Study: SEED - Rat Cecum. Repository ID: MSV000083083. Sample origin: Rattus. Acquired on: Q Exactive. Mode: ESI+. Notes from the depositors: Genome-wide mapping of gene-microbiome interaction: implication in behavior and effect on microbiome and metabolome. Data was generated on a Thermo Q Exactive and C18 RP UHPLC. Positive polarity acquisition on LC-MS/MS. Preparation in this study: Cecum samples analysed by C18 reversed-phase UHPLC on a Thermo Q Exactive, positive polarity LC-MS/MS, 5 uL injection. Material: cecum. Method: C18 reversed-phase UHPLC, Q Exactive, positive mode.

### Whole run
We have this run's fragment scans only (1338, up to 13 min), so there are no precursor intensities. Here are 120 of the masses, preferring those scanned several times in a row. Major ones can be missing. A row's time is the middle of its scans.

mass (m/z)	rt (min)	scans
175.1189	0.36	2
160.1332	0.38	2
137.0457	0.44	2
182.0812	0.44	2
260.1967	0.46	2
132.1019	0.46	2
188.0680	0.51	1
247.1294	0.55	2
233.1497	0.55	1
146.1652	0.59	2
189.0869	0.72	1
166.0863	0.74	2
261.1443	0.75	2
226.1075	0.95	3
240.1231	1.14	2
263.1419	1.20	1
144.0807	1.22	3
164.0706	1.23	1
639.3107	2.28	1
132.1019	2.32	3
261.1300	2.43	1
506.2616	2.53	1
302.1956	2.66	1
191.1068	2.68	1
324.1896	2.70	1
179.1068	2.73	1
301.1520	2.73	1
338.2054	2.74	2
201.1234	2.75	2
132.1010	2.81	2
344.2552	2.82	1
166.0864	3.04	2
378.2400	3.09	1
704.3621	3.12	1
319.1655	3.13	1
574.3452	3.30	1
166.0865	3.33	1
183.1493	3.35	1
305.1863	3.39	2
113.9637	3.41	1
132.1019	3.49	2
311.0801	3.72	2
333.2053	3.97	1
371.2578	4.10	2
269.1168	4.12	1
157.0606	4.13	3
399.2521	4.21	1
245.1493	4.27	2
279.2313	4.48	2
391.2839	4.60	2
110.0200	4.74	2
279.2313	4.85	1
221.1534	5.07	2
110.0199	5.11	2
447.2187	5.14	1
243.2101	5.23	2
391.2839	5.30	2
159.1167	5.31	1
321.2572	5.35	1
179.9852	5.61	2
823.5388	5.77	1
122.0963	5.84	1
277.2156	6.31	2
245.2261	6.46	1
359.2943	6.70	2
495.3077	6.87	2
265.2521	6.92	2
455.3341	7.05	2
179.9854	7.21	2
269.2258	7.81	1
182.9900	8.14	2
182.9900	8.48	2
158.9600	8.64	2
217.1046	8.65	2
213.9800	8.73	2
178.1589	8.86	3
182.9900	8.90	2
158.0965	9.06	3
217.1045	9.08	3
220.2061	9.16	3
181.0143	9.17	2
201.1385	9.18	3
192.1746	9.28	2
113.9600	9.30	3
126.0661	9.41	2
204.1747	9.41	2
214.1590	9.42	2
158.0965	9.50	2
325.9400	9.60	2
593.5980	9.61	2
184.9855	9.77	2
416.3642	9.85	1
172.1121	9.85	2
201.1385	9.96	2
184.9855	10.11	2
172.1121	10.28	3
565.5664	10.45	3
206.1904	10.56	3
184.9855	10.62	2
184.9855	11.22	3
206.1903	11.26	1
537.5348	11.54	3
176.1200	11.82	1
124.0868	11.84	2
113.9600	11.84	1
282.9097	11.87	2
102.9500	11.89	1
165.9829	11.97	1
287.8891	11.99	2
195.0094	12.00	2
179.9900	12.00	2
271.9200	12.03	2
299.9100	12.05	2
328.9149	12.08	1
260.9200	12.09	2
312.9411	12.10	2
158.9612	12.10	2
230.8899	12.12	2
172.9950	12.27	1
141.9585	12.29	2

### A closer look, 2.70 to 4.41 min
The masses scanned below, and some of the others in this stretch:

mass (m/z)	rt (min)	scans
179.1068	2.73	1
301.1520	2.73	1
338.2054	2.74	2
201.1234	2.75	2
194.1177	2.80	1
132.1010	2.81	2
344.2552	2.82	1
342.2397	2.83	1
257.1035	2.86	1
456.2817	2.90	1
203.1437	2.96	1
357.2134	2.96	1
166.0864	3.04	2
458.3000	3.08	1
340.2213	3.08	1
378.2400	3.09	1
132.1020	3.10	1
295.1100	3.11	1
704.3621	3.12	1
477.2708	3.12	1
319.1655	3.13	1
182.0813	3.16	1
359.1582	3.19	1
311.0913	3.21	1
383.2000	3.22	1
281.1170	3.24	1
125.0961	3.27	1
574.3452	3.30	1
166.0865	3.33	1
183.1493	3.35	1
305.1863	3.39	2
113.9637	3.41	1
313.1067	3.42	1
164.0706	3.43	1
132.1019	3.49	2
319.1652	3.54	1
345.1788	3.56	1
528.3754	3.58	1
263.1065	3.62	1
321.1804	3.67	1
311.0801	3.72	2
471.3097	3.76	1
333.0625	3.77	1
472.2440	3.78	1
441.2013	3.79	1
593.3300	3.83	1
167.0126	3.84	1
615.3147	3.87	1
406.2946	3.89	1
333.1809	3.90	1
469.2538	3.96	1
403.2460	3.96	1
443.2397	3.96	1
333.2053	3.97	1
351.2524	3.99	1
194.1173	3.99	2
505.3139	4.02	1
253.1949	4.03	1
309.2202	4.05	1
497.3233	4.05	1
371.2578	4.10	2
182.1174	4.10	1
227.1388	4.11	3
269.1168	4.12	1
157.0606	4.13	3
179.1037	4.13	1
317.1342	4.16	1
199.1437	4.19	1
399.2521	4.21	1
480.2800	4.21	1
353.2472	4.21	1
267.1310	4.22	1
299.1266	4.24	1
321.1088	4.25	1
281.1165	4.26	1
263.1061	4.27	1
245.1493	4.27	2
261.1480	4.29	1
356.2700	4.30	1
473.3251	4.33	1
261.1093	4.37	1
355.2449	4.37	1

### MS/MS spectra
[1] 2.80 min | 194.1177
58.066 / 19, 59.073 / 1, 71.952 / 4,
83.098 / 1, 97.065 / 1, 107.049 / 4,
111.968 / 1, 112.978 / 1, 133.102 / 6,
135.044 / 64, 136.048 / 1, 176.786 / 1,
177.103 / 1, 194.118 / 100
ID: Tentatively (4-carboxyphenyl)methyl-trimethylazanium, C[N+](C)(C)Cc1ccc(C(=O)O)cc1 (C11H16NO2, [M]+).
Chance of each structure for C11H16NO2 [M]+:
  (4-carboxyphenyl)methyl-trimethylazanium, C[N+](C)(C)Cc1ccc(C(=O)O)cc1: 0.57
  (3-carboxyphenyl)methyl-trimethylazanium, C[N+](C)(C)Cc1cccc(C(=O)O)c1: 0.06
  none of these: 0.37
Peak assignments:
  194.118: C11H16NO2+ (precursor)
  135.044: C8H7O2+
  133.102: C10H13+
  107.049: C7H7O+
  58.066: C3H8N+

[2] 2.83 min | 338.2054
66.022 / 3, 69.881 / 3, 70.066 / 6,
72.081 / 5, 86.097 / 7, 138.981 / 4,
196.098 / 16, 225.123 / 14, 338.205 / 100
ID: Ion C15H29N3NaO4+, likely [M+Na]+ of C15H29N3O4; structure open. This scan alone may not settle the call.
Peak assignments:
  338.205: C15H29N3NaO4+ (precursor)
  225.123: C11H17N2O3+
  196.098: C10H14NO3+
  86.097: C5H12N+
  72.081: C4H10N+
  70.066: C4H8N+
  66.022: C3H2N2+•

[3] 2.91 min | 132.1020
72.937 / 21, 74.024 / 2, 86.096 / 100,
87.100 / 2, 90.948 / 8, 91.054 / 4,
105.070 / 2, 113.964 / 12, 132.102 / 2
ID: [M+H]+ of C6H13NO2; a weak lead is Isoleucine, CCC(C)C(N)C(=O)O or something close to it. Class: Carboxylic acids and derivatives.
Peak assignments:
  132.102: C6H14NO2+ (precursor)
  86.096: C5H12N+

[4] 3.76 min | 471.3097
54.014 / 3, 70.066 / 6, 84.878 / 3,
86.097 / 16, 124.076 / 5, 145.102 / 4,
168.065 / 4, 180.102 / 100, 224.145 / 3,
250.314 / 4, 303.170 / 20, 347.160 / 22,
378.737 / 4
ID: Small ions: 86.097 C5H12N+, 70.066 C4H8N+. Often a marker: 86.097 (leucine or isoleucine immonium); isomers are possible. Formula: undetermined. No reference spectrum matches.

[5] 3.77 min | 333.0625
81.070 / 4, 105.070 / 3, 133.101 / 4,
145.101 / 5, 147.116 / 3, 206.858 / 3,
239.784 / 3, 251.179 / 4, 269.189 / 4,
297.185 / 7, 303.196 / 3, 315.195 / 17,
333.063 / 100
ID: Composition C12H14N4NaO4S+; not identified further. This ion alone may not settle the call.

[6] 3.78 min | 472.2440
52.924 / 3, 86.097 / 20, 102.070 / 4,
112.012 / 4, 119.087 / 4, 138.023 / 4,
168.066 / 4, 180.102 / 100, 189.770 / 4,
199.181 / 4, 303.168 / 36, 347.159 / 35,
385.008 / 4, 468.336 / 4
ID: Small ions: 86.097 C5H12N+. Often a marker: 86.097 (leucine or isoleucine immonium); isomers are possible. Tentative formulas, best first: C25H34N3O6+ 0.34. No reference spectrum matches.

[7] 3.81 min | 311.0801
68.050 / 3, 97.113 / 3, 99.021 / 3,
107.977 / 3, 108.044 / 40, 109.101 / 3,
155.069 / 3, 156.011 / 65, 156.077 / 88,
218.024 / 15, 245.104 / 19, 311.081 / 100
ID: Putatively Sulfadimethoxine (C12H14N4O4S, [M+H]+): COc1cc(NS(=O)(=O)c2ccc(N)cc2)nc(OC)n1. Class: Benzene and substituted derivatives.
Peak assignments:
  311.081: C12H15N4O4S+ (precursor)
  245.104: C12H13N4O2+
  156.077: C6H10N3O2+ (*Nc1cc(OC)nc(OC)n1)
  156.011: C6H6NO2S+ (*S(=O)(=O)c1ccc(N)cc1)
  108.044: C6H6NO+

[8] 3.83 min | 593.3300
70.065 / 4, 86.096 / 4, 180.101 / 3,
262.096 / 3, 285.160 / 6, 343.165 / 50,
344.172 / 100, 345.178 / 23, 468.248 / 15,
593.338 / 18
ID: Ion C33H45N4O6+, likely [M+H]+ of C33H44N4O6; structure open. Class: Tetrapyrroles and derivatives.
Chance of each structure for C33H44N4O6 [M+H]+:
  CCC1=C(C)C(Cc2[nH]c(C=C3N=C(CC4NC(=O)C(C)C4CC)C(C)=C3CCC(=O)O)c(CCC(=O)O)c2C)NC1=O (in silico): 0.16
  none of these: 0.84
Peak assignments:
  593.338: C33H45N4O6+ (precursor)
  468.248: C26H34N3O5+
  344.172: C19H24N2O4+•
  343.165: C19H23N2O4+
  285.160: C17H21N2O2+

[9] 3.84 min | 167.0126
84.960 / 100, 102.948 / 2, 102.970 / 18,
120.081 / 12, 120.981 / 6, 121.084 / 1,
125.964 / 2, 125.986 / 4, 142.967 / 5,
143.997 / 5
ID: Reads as calcium adduct ion (CaC5H7N2O2+).

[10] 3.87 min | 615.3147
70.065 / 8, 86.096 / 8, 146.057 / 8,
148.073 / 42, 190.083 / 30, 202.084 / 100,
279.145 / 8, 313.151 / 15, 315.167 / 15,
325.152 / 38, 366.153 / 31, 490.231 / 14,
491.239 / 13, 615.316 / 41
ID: Tentatively Urobilinogen, CCC1=C(C)C(Cc2[nH]c(Cc3[nH]c(CC4NC(=O)C(C)=C4CC)c(C)c3CCC(=O)O)c(CCC(=O)O)c2C)NC1=O (C33H44N4O6, [M+Na]+). Class: Tetrapyrroles and derivatives.
Chance of each structure for C33H44N4O6 [M+Na]+:
  Urobilinogen, CCC1=C(C)C(Cc2[nH]c(Cc3[nH]c(CC4NC(=O)C(C)=C4CC)c(C)c3CCC(=O)O)c(CCC(=O)O)c2C)NC1=O: 0.69
  CCC1=C(C)C(Cc2[nH]c(Cc3[nH]c(CC4NC(=O)C(CC)=C4C)c(C)c3CCC(=O)O)c(CCC(=O)O)c2C)NC1=O: 0.08
  none of these: 0.23
Peak assignments:
  615.316: C33H44N4NaO6+ (precursor)
  490.231: C26H33N3NaO5+
  366.153: C16H22N4O6+•
  325.152: C17H22N2NaO3+
  279.145: C13H19N4O3+
  202.084: C10H13NNaO2+
  190.083: C9H13NNaO2+
  148.073: C7H11NNaO+
  146.057: C7H9NNaO+
  86.096: C5H12N+
  70.065: C4H8N+

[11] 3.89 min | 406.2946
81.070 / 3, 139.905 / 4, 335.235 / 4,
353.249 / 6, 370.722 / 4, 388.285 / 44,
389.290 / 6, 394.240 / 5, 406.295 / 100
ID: Ion C24H40NO4+, likely [M+H]+ of C24H39NO4; structure open.
Chance of each structure for C24H39NO4 [M+H]+:
  CC(CCC(=O)O)C1CCC2C3NC(=O)CC4CC(O)CCC4(C)C3CCC12C: 0.14
  CC(CCC(=O)O)C1CCC2C3C(=NO)CC4CC(O)CCC4(C)C3CCC12C: 0.10
  CC(CCC(=O)O)C1CCC2C3CCC4CC(O)CCC4(C)C3CC(=O)NC12C: 0.04
  none of these: 0.72
Peak assignments:
  406.295: C24H40NO4+ (precursor)
  388.285: C24H38NO3+
  353.249: C24H33O2+
  81.070: C6H9+

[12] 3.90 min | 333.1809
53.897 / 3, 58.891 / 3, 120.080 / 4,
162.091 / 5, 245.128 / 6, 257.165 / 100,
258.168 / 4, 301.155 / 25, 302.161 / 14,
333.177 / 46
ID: Best ion formula, uncertain: C18H25N2O4+.
Peak assignments:
  333.177: C18H25N2O4+ (precursor)
  301.155: C17H21N2O3+
  257.165: C16H21N2O+
  245.128: C14H17N2O2+
  162.091: C10H12NO+
  120.080: C8H10N+

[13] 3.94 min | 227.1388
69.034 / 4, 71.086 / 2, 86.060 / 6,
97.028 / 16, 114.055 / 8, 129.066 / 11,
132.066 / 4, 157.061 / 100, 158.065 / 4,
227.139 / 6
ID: [M+H]+ of C11H18N2O3, probably pentobarbital, CCCC(C)C1(CC)C(=O)NC(=O)NC1=O. Class: Azolidines.
Chance of each structure for C11H18N2O3 [M+H]+:
  pentobarbital, CCCC(C)C1(CC)C(=O)NC(=O)NC1=O: 0.74
  none of these: 0.26
Peak assignments:
  227.139: C11H19N2O3+ (precursor)
  157.061: C6H9N2O3+ (*C1(CC)C(=O)NC(=O)NC1=O)
  129.066: C5H9N2O2+
  114.055: C5H8NO2+
  97.028: C5H5O2+
  86.060: C4H8NO+
  69.034: C4H5O+

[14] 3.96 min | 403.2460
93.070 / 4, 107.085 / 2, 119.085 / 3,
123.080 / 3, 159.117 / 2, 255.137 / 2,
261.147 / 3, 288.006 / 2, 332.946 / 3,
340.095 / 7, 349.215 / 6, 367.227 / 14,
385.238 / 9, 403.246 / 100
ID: Neutral losses: 3 H2O to 349.215. Small ions: 159.117 C12H15+, 123.080 C8H11O+, 119.085 C9H11+, 107.085 C8H11+, 93.070 C7H9+. Formula: undetermined. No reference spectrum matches.

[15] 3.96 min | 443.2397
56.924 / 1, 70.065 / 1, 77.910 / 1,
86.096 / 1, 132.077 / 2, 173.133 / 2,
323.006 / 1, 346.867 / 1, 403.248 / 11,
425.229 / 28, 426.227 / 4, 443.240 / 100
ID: Composition C24H36NaO6+; not identified further. This scan alone may not settle the call.
Peak assignments:
  443.240: C24H36NaO6+ (precursor)
  425.229: C24H34NaO5+
  403.248: C24H35O5+
  173.133: C13H17+

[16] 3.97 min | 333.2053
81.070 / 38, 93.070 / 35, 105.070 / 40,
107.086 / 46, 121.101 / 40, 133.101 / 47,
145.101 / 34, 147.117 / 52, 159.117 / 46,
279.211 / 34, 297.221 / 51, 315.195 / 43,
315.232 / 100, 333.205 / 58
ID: Best ion formula, uncertain: C20H29O4+.
Peak assignments:
  333.205: C20H29O4+ (precursor)
  315.195: C20H27O3+
  159.117: C12H15+
  147.117: C11H15+
  145.101: C11H13+
  133.101: C10H13+
  121.101: C9H13+
  107.086: C8H11+
  105.070: C8H9+
  93.070: C7H9+
  81.070: C6H9+

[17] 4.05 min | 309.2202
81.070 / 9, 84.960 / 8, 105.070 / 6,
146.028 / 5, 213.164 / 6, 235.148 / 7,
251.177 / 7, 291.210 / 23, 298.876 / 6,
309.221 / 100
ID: Best ion formula, uncertain: C22H29O+.
Chance of each structure for C22H32O3 [M+H-2H2O]+:
  Medrysone, CC(=O)C1CCC2C3CC(C)C4=CC(=O)CCC4(C)C3C(O)CC12C: 0.29
  none of these: 0.71
Peak assignments:
  309.221: C22H29O+ (precursor)
  291.210: C22H27+
  235.148: C18H19+
  213.164: C16H21+
  105.070: C8H9+
  81.070: C6H9+

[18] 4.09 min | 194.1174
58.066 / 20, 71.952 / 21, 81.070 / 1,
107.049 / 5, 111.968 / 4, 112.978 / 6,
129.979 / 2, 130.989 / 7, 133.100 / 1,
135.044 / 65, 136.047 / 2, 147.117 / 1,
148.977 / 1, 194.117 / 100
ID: Ion C11H16NO2+, likely [M]+ of C11H16NO2; structure open.
Chance of each structure for C11H16NO2 [M]+:
  (4-carboxyphenyl)methyl-trimethylazanium, C[N+](C)(C)Cc1ccc(C(=O)O)cc1: 0.48
  (3-carboxyphenyl)methyl-trimethylazanium, C[N+](C)(C)Cc1cccc(C(=O)O)c1: 0.03
  none of these: 0.49
Peak assignments:
  194.117: C11H16NO2+ (precursor)
  135.044: C8H7O2+
  107.049: C7H7O+
  58.066: C3H8N+

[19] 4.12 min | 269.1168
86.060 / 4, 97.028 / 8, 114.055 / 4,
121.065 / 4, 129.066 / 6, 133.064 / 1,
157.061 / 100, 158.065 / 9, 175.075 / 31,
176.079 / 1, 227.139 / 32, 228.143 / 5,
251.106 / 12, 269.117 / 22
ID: Composition C17H17O3+; not identified further. This scan alone may not settle the call. Much of the strong signal is not assigned to this ion.

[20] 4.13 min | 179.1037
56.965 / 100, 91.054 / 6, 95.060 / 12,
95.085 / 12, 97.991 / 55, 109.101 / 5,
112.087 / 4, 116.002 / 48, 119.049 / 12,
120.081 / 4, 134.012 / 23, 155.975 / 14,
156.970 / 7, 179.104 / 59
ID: Small ions: 109.101 C8H13+, 95.085 C7H11+. Formula: undetermined. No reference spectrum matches.

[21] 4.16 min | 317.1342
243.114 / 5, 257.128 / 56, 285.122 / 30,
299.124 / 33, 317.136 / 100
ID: Best ion formula, uncertain: C16H22NaO5+. This scan alone may not settle the call.

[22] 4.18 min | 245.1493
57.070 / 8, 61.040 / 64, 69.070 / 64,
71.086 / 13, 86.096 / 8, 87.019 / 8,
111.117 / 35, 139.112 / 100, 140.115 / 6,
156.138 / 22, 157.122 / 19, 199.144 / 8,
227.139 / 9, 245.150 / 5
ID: Tentatively 2-(carbamoylcarbamoyl)-2-ethyl-3-methylhexanoic acid, CCCC(C)C(CC)(C(=O)O)C(=O)NC(N)=O (C11H20N2O4, [M+H]+). Class: Carboxylic acids and derivatives.
Chance of each structure for C11H20N2O4 [M+H]+:
  2-(carbamoylcarbamoyl)-2-ethyl-3-methylhexanoic acid, CCCC(C)C(CC)(C(=O)O)C(=O)NC(N)=O: 0.67
  none of these: 0.33
Peak assignments:
  245.150: C11H21N2O4+ (precursor)
  227.139: C11H19N2O3+
  199.144: C10H19N2O2+
  157.122: C9H17O2+
  156.138: C9H18NO+
  139.112: C9H15O+
  111.117: C8H15+
  87.019: C2H3N2O2+
  86.096: C5H12N+
  71.086: C5H11+
  69.070: C5H9+
  57.070: C4H9+

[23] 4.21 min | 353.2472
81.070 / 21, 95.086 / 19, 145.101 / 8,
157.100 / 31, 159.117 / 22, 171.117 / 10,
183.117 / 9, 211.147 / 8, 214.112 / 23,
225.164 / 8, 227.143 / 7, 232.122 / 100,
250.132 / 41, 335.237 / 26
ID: Composition C24H33O2+; not identified further. This scan alone may not settle the call.

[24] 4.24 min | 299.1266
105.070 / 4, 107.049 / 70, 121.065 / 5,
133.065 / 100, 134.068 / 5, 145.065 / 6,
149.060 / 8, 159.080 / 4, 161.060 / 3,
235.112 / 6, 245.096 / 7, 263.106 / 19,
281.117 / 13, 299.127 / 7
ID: Putatively Enterolactone (C18H18O4, [M+H]+): O=C1OCC(Cc2cccc(O)c2)C1Cc1cccc(O)c1. Belongs to Furanoid lignans.
Peak assignments:
  299.127: C18H19O4+ (precursor)
  281.117: C18H17O3+
  263.106: C18H15O2+
  245.096: C18H13O+
  235.112: C17H15O+
  161.060: C10H9O2+
  159.080: C11H11O+
  149.060: C9H9O2+
  145.065: C10H9O+
  133.065: C9H9O+
  121.065: C8H9O+
  107.049: C7H7O+ (*Cc1cccc(O)c1)
  105.070: C8H9+

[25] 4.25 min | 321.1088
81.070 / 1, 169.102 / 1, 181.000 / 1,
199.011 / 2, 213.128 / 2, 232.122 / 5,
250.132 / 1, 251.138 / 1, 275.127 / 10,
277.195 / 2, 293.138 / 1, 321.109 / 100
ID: Appears at about the same time as scan 24, and together they fit one molecule, C18H18O4, as [M+H]+ there and [M+Na]+ here. That would make the ion C18H18NaO4+.

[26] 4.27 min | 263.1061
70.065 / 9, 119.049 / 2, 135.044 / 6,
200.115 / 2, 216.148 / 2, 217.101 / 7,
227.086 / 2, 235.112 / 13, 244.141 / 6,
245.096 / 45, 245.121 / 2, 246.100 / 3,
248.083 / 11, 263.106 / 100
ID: Elutes with scan 24, and the two masses fit one molecule, C18H18O4, as [M+H]+ there and [M+H-2H2O]+ here. Without that clue: Neutral losses: H2O to 245.096, CO to 235.112, CH2O2 to 217.101. Small ions: 70.065 C4H8N+. Often a marker: 70.065 (proline immonium); isomers are possible. Tentative formulas, best first: C10H19N2O4S+ 0.11. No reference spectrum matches.

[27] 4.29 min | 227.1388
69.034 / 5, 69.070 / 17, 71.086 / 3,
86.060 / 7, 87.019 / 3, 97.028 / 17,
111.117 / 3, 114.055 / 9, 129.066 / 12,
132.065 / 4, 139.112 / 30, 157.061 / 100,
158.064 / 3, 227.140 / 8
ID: [M+H]+ of C11H18N2O3, probably pentobarbital, CCCC(C)C1(CC)C(=O)NC(=O)NC1=O. Class: Diazines.
Chance of each structure for C11H18N2O3 [M+H]+:
  pentobarbital, CCCC(C)C1(CC)C(=O)NC(=O)NC1=O: 0.83
  5-ethyl-5-pentan-3-yl-1,3-diazinane-2,4,6-trione, CCC(CC)C1(CC)C(=O)NC(=O)NC1=O: 0.04
  Amobarbital, CCC1(CCC(C)C)C(=O)N=C(O)NC1=O: 0.03
  none of these: 0.10
Peak assignments:
  227.140: C11H19N2O3+ (precursor)
  157.061: C6H9N2O3+ (*C1(CC)C(=O)NC(=O)NC1=O)
  139.112: C9H15O+
  129.066: C5H9N2O2+
  114.055: C5H8NO2+
  97.028: C5H5O2+
  86.060: C4H8NO+
  69.070: C5H9+
  69.034: C4H5O+

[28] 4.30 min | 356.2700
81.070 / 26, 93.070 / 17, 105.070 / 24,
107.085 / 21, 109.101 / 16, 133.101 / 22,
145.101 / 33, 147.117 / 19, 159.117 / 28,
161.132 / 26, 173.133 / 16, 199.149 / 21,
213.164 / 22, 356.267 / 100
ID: Small ions: 173.133 C13H17+, 161.132 C12H17+, 159.117 C12H15+, 147.117 C11H15+, 145.101 C11H13+, 133.101 C10H13+, 109.101 C8H13+, 107.085 C8H11+, 105.070 C8H9+, 93.070 C7H9+, 81.070 C6H9+. Tentative formulas, best first: C22H34N3O+ 0.23. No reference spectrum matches.

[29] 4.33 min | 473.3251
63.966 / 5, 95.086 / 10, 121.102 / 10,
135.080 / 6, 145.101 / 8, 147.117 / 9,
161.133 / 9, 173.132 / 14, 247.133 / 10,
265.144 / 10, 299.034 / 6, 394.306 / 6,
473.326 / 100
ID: Best ion formula, uncertain: C29H45O5+.
Chance of each structure for C29H44O5 [M+H]+:
  CC(=O)OC1CC2C3(C)CCC(C(C)C)C3=CCC2(C)C2CCC3(C)OC3C(OC(C)=O)C12C: 0.13
  CC(=O)OC1CCC2(C)C(CCC3C2CCC2(C)C3CC3OC4(CC(C)CO4)C(=O)C(C)C32)C1: 0.05
  C=C1CCC2(C(=O)O)CCC3(C)C(=CCC4C5(C)CC(O)C(O)C(CO)C5CCC43C)C2C1C: 0.04
  CC(=O)OCC12CCC(C(C)=O)C1C1CCC3C(C)(CCC4C(C)(O)C(=O)CCC43C)C1CC2: 0.03
  none of these: 0.75
Peak assignments:
  473.326: C29H45O5+ (precursor)
  394.306: C24H42O4+•
  265.144: C15H21O4+
  247.133: C15H19O3+
  173.132: C13H17+
  161.133: C12H17+
  147.117: C11H15+
  145.101: C11H13+
  135.080: C9H11O+
  121.102: C9H13+
  95.086: C7H11+

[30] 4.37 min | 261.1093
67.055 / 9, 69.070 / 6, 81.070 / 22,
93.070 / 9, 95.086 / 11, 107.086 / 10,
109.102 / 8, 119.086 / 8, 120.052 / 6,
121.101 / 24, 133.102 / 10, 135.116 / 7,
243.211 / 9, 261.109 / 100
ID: Best ion formula, uncertain: C13H18NaO4+.
Peak assignments:
  261.109: C13H18NaO4+ (precursor)
  135.116: C10H15+
  133.102: C10H13+
  121.101: C9H13+
  119.086: C9H11+
  109.102: C8H13+
  107.086: C8H11+
  95.086: C7H11+
  93.070: C7H9+
  81.070: C6H9+
  69.070: C5H9+
  67.055: C5H7+

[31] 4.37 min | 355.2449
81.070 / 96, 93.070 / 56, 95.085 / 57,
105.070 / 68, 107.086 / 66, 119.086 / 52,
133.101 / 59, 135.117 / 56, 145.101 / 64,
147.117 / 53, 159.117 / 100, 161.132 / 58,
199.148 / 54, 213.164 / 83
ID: Small ions: 161.132 C12H17+, 159.117 C12H15+, 147.117 C11H15+, 145.101 C11H13+, 135.117 C10H15+, 133.101 C10H13+, 119.086 C9H11+, 107.086 C8H11+, 105.070 C8H9+, 95.085 C7H11+, 93.070 C7H9+, 81.070 C6H9+. Tentative formulas, best first: C18H36NaO5+ 0.10. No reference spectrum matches.

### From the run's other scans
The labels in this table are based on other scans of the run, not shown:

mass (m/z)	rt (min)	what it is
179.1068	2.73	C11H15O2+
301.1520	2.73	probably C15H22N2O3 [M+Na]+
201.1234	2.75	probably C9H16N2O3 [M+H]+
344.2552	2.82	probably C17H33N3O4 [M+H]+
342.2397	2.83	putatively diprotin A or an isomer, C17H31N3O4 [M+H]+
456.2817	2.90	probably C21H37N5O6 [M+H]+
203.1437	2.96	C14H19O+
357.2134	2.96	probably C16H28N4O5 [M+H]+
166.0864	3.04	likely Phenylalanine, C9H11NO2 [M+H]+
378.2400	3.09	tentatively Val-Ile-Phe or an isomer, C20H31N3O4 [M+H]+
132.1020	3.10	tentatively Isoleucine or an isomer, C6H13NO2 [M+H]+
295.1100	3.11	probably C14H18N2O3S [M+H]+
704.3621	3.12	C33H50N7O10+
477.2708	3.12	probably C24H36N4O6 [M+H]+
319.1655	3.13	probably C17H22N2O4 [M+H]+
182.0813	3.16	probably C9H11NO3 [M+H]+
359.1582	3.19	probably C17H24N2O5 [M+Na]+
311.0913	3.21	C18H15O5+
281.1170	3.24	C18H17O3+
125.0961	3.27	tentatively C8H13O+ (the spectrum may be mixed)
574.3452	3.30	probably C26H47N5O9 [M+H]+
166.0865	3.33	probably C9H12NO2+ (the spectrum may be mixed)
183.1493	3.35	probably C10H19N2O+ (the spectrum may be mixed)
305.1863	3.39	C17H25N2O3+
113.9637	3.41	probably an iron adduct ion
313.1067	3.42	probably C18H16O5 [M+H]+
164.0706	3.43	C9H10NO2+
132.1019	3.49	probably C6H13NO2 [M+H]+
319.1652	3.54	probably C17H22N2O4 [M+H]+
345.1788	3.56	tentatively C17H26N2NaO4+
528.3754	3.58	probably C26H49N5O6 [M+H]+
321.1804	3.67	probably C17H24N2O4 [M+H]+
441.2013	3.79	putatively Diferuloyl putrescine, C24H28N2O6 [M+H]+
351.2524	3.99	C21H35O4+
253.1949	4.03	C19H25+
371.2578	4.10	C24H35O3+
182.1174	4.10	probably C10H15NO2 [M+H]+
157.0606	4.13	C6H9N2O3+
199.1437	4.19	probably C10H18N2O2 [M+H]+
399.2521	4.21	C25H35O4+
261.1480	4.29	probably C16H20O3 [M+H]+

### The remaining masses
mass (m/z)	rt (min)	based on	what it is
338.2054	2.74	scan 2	probably C15H29N3O4 [M+Na]+
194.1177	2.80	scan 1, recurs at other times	tentatively (4-carboxyphenyl)methyl-trimethylazanium, C11H16NO2 [M]+, usually a lab contaminant (perhaps background, or a peak's tail)
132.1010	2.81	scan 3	tentatively Isoleucine or an isomer, C6H13NO2 [M+H]+
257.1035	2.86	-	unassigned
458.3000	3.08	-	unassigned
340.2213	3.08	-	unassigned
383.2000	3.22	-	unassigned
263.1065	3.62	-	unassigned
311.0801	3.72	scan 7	putatively Sulfadimethoxine, C12H14N4O4S [M+H]+, often an added standard
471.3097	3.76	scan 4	unassigned
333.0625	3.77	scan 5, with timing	probably [M+Na]+ of the molecule that gives 311.0801 (putatively Sulfadimethoxine), often an added standard
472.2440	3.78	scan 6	unassigned
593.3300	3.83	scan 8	probably C33H44N4O6 [M+H]+
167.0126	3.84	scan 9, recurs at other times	probably a calcium adduct ion (perhaps background, or a peak's tail)
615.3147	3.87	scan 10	tentatively Urobilinogen, C33H44N4O6 [M+Na]+
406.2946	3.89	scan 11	probably C24H39NO4 [M+H]+
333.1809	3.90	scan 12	tentatively C18H25N2O4+
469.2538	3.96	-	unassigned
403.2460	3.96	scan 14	unassigned
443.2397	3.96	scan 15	probably C24H36NaO6+
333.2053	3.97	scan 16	tentatively C20H29O4+
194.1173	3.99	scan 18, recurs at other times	probably C11H16NO2 [M]+ (perhaps background, or a peak's tail)
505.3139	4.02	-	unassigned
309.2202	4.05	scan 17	tentatively C22H29O+
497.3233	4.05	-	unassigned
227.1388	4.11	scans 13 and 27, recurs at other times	likely pentobarbital, C11H18N2O3 [M+H]+ (perhaps background, or a peak's tail)
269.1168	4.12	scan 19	probably C17H17O3+ (the spectrum may be mixed)
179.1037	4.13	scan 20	unassigned
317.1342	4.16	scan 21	tentatively C16H22NaO5+
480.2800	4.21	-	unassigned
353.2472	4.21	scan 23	probably C24H33O2+
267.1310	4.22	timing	probably [M+Na]+ of the molecule that gives 245.1493 (C11H20N2O4)
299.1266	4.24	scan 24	putatively Enterolactone, C18H18O4 [M+H]+
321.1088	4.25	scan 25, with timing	probably [M+Na]+ of the molecule that gives 299.1266 (putatively Enterolactone)
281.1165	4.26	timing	probably [M+H-H2O]+ of the molecule that gives 299.1266 (putatively Enterolactone)
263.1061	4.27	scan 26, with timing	probably [M+H-2H2O]+ of the molecule that gives 299.1266 (putatively Enterolactone)
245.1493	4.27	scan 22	tentatively 2-(carbamoylcarbamoyl)-2-ethyl-3-methylhexanoic acid, C11H20N2O4 [M+H]+
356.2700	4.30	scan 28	unassigned
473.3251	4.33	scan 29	tentatively C29H45O5+
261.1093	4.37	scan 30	tentatively C13H18NaO4+
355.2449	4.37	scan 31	unassigned

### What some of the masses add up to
- At 3.72 min, 2 masses probably come from one molecule, putatively Sulfadimethoxine (C12H14N4O4S), often an added standard: 311.0801 [M+H]+ and 333.0625 [M+Na]+.
- At 4.24 min, 4 masses probably come from one molecule, putatively Enterolactone (C18H18O4): 299.1266 [M+H]+, 321.1088 [M+Na]+, 281.1165 [M+H-H2O]+ and 263.1061 [M+H-2H2O]+.
- At 4.27 min, 2 masses probably come from one molecule, tentatively 2-(carbamoylcarbamoyl)-2-ethyl-3-methylhexanoic acid (C11H20N2O4): 245.1493 [M+H]+ and 267.1310 [M+Na]+.